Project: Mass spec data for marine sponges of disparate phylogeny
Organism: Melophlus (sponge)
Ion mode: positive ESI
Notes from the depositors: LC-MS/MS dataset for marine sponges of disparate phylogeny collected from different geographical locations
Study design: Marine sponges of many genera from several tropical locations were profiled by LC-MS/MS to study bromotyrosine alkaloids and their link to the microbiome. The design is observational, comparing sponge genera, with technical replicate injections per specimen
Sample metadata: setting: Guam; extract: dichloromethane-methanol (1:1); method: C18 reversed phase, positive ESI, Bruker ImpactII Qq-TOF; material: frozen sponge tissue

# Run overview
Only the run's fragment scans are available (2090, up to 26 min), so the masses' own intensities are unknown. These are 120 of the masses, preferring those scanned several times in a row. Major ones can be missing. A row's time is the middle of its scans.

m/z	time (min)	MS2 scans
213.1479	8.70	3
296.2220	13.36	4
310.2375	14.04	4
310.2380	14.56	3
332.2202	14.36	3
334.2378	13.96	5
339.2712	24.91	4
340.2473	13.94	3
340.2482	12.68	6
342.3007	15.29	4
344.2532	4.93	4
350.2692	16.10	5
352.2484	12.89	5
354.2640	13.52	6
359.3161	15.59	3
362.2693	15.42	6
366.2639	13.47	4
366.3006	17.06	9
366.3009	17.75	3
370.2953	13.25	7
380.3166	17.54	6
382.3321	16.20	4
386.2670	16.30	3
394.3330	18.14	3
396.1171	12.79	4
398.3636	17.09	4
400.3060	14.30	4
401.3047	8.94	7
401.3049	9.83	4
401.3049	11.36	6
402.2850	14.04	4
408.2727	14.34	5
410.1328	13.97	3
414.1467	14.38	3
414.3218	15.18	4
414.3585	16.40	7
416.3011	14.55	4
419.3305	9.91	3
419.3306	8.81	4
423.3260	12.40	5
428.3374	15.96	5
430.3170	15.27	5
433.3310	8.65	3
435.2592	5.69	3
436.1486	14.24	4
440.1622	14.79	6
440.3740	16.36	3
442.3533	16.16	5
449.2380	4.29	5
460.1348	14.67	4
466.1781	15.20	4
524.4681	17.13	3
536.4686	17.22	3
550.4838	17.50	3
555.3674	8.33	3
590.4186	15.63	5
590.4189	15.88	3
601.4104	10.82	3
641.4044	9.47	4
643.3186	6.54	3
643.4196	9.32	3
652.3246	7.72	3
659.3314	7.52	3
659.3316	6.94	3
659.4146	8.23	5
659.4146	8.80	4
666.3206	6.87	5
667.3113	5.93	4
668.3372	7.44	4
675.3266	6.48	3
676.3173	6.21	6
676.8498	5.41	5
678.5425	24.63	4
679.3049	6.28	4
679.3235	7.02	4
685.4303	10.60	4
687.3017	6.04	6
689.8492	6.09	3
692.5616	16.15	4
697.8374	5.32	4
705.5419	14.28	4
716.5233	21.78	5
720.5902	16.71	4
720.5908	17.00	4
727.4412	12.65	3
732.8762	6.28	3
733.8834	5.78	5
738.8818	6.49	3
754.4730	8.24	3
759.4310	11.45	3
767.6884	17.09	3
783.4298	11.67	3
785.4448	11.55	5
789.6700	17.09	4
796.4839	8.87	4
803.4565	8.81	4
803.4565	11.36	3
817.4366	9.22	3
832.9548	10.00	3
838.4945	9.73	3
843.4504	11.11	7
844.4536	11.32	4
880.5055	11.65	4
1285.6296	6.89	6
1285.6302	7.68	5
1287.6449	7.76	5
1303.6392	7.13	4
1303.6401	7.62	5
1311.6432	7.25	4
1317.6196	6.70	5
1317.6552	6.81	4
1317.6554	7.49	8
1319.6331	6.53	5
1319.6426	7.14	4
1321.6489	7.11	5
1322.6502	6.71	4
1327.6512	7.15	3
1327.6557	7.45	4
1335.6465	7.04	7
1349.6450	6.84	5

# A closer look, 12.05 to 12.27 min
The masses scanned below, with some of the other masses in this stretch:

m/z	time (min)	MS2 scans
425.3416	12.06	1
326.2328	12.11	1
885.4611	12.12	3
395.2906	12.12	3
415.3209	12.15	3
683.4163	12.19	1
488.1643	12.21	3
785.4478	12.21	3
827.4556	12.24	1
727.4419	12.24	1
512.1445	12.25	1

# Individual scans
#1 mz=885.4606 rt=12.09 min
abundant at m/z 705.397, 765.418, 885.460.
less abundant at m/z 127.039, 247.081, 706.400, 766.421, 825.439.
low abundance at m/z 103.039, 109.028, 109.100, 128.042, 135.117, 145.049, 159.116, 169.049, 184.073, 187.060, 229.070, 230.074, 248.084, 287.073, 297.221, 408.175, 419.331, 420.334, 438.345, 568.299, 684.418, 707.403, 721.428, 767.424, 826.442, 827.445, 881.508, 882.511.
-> Ion C46H70NaO15+, likely [M+Na]+ of C46H70O15; structure open.
Peak assignments: 885.460 C46H70NaO15+ precursor | 705.397 C40H58NaO9+ | 187.060 C8H11O5+ | 169.049 C8H9O4+ | 127.039 C6H7O3+ | 109.028 C6H5O2+

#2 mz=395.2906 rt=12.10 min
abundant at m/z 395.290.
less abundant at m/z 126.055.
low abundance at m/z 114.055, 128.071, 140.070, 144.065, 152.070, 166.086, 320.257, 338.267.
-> Ion formula C22H39N2O4+; adduct and structure open.
Peak assignments: 395.290 C22H39N2O4+ precursor | 338.267 C20H36NO3+ | 320.257 C20H34NO2+ | 166.086 C9H12NO2+ | 152.070 C8H10NO2+ | 144.065 C6H10NO3+ | 140.070 C7H10NO2+ | 128.071 C6H10NO2+ | 114.055 C5H8NO2+

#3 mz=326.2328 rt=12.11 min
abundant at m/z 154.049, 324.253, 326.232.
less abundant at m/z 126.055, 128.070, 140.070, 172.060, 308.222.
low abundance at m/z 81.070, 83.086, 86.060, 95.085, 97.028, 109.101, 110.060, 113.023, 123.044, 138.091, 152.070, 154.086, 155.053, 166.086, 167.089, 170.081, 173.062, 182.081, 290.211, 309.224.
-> Ion C18H32NO4+, likely [M+H]+ of C18H31NO4; structure open.
Peak assignments: 326.232 C18H32NO4+ precursor | 308.222 C18H30NO3+ | 172.060 C7H10NO4+ | 166.086 C9H12NO2+ | 154.049 C7H8NO3+ | 152.070 C8H10NO2+ | 140.070 C7H10NO2+ | 128.070 C6H10NO2+ | 113.023 C5H5O3+ | 97.028 C5H5O2+ | 95.085 C7H11+ | 81.070 C6H9+

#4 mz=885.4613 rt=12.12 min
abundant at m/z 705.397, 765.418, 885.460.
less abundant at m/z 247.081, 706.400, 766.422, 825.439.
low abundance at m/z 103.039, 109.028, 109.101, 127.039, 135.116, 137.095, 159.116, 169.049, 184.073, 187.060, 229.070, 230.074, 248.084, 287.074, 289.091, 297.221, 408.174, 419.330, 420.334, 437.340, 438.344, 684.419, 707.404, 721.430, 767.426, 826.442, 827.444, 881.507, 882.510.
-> Ion C46H70NaO15+, likely [M+Na]+ of C46H70O15; structure open.
Peak assignments: 885.460 C46H70NaO15+ precursor | 825.439 C44H66NaO13+ | 705.397 C40H58NaO9+ | 187.060 C8H11O5+ | 169.049 C8H9O4+ | 127.039 C6H7O3+ | 109.028 C6H5O2+

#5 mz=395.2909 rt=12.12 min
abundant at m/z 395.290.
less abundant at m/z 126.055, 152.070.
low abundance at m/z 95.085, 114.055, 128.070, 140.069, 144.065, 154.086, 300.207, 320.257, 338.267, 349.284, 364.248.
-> Ion formula C22H39N2O4+; adduct and structure open.
Peak assignments: 395.290 C22H39N2O4+ precursor | 364.248 C21H34NO4+ | 349.284 C21H37N2O2+ | 338.267 C20H36NO3+ | 320.257 C20H34NO2+ | 154.086 C8H12NO2+ | 152.070 C8H10NO2+ | 144.065 C6H10NO3+ | 140.069 C7H10NO2+ | 128.070 C6H10NO2+ | 114.055 C5H8NO2+ | 95.085 C7H11+

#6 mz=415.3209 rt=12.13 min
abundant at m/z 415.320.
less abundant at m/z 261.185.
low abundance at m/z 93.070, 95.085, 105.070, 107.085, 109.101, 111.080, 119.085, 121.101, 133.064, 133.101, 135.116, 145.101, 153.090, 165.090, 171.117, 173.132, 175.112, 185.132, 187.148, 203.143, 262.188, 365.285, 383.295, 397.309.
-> Ion C27H43O3+, likely [M+H]+ of C27H42O3; structure open.
Peak assignments: 415.320 C27H43O3+ precursor | 397.309 C27H41O2+ | 383.295 C26H39O2+ | 365.285 C26H37O+ | 261.185 C17H25O2+ | 203.143 C14H19O+ | 187.148 C14H19+ | 185.132 C14H17+ | 175.112 C12H15O+ | 173.132 C13H17+ | 171.117 C13H15+ | 165.090 C10H13O2+ | 153.090 C9H13O2+ | 145.101 C11H13+ | 135.116 C10H15+ | 133.101 C10H13+ | 133.064 C9H9O+ | 121.101 C9H13+ | 119.085 C9H11+ | 111.080 C7H11O+ | 109.101 C8H13+ | 107.085 C8H11+ | 105.070 C8H9+ | 95.085 C7H11+ | 93.070 C7H9+

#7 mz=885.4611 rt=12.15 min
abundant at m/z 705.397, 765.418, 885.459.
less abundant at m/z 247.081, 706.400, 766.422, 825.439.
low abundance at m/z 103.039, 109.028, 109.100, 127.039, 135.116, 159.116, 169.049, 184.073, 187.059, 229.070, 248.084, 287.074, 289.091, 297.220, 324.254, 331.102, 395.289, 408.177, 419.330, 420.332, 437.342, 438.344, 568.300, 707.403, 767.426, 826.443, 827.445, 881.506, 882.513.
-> Ion C46H70NaO15+, likely [M+Na]+ of C46H70O15; structure open.
Peak assignments: 885.459 C46H70NaO15+ precursor | 705.397 C40H58NaO9+ | 247.081 C10H15O7+ | 229.070 C10H13O6+ | 169.049 C8H9O4+ | 127.039 C6H7O3+ | 109.028 C6H5O2+ | 103.039 C4H7O3+

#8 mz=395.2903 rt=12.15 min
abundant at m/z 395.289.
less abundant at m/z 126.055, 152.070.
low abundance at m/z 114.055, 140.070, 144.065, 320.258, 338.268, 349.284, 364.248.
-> Ion formula C22H39N2O4+; adduct and structure open.
Peak assignments: 395.289 C22H39N2O4+ precursor | 364.248 C21H34NO4+ | 349.284 C21H37N2O2+ | 338.268 C20H36NO3+ | 320.258 C20H34NO2+ | 152.070 C8H10NO2+ | 144.065 C6H10NO3+ | 140.070 C7H10NO2+ | 114.055 C5H8NO2+

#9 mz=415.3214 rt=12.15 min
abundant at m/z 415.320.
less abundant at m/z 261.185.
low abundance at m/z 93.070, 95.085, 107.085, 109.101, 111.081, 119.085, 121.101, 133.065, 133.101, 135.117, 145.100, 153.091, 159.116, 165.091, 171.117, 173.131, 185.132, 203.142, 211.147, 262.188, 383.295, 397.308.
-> Ion C27H43O3+, likely [M+H]+ of C27H42O3; structure open.
Peak assignments: 415.320 C27H43O3+ precursor | 397.308 C27H41O2+ | 383.295 C26H39O2+ | 261.185 C17H25O2+ | 211.147 C16H19+ | 203.142 C14H19O+ | 185.132 C14H17+ | 173.131 C13H17+ | 171.117 C13H15+ | 165.091 C10H13O2+ | 159.116 C12H15+ | 153.091 C9H13O2+ | 145.100 C11H13+ | 135.117 C10H15+ | 133.101 C10H13+ | 133.065 C9H9O+ | 121.101 C9H13+ | 119.085 C9H11+ | 111.081 C7H11O+ | 109.101 C8H13+ | 107.085 C8H11+ | 95.085 C7H11+ | 93.070 C7H9+

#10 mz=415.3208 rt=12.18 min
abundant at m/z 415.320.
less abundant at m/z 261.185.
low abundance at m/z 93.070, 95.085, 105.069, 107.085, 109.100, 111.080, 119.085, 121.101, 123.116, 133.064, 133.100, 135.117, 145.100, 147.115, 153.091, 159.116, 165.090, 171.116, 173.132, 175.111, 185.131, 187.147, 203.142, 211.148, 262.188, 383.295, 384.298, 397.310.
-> Ion formula C27H43O3+; adduct and structure open.
Peak assignments: 415.320 C27H43O3+ precursor | 397.310 C27H41O2+ | 383.295 C26H39O2+ | 261.185 C17H25O2+ | 211.148 C16H19+ | 203.142 C14H19O+ | 187.147 C14H19+ | 185.131 C14H17+ | 175.111 C12H15O+ | 173.132 C13H17+ | 171.116 C13H15+ | 165.090 C10H13O2+ | 159.116 C12H15+ | 153.091 C9H13O2+ | 145.100 C11H13+ | 135.117 C10H15+ | 133.100 C10H13+ | 133.064 C9H9O+ | 123.116 C9H15+ | 121.101 C9H13+ | 119.085 C9H11+ | 111.080 C7H11O+ | 109.100 C8H13+ | 107.085 C8H11+ | 105.069 C8H9+ | 95.085 C7H11+ | 93.070 C7H9+

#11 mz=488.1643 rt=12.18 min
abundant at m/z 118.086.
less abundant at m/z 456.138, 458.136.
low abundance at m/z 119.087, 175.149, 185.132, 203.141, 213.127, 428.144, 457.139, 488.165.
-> Precursor loses CH4O to 456.138. Small ions: 118.086 C5H12NO2+.

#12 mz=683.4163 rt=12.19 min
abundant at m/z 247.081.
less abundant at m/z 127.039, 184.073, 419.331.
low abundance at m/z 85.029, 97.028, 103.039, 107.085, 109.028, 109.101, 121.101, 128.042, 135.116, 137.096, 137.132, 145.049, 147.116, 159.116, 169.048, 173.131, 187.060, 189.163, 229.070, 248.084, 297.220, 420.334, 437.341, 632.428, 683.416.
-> Ion formula probably C40H59O9+.
Peak assignments: 683.416 C40H59O9+ precursor | 437.341 C30H45O2+ | 419.331 C30H43O+ | 297.220 C21H29O+ | 247.081 C10H15O7+ | 229.070 C10H13O6+ | 187.060 C8H11O5+ | 169.048 C8H9O4+ | 159.116 C12H15+ | 145.049 C6H9O4+ | 137.096 C9H13O+ | 135.116 C10H15+ | 127.039 C6H7O3+ | 121.101 C9H13+ | 109.101 C8H13+ | 109.028 C6H5O2+ | 103.039 C4H7O3+

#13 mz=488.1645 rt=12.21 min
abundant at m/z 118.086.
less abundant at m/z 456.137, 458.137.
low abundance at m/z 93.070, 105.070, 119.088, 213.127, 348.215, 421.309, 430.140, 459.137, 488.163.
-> Precursor loses CH4O to 456.137. Small ions: 118.086 C5H12NO2+.

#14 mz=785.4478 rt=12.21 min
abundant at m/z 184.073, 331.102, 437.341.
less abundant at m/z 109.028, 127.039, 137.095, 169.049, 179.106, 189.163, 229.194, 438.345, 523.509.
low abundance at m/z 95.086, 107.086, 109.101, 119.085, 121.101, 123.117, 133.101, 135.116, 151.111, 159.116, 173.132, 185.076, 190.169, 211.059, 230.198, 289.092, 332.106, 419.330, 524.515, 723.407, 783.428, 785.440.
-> Small ions: 133.101 C10H13+, 107.086 C8H11+.

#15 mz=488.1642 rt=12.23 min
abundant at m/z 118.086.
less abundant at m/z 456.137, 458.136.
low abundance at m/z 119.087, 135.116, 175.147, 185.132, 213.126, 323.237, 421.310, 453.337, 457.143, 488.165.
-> Precursor loses CH4O to 456.137. Small ions: 118.086 C5H12NO2+.

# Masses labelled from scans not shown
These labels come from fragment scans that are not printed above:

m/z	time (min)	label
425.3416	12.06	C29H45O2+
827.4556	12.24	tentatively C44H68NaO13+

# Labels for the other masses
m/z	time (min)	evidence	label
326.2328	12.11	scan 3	probably C18H31NO4 [M+H]+
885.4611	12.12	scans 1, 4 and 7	probably C46H70O15 [M+Na]+
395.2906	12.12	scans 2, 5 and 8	C22H39N2O4+
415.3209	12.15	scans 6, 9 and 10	probably C27H42O3 [M+H]+
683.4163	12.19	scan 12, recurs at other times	tentatively C40H59O9+ (perhaps background, or a peak's tail)
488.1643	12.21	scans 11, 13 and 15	unknown
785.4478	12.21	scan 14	unknown
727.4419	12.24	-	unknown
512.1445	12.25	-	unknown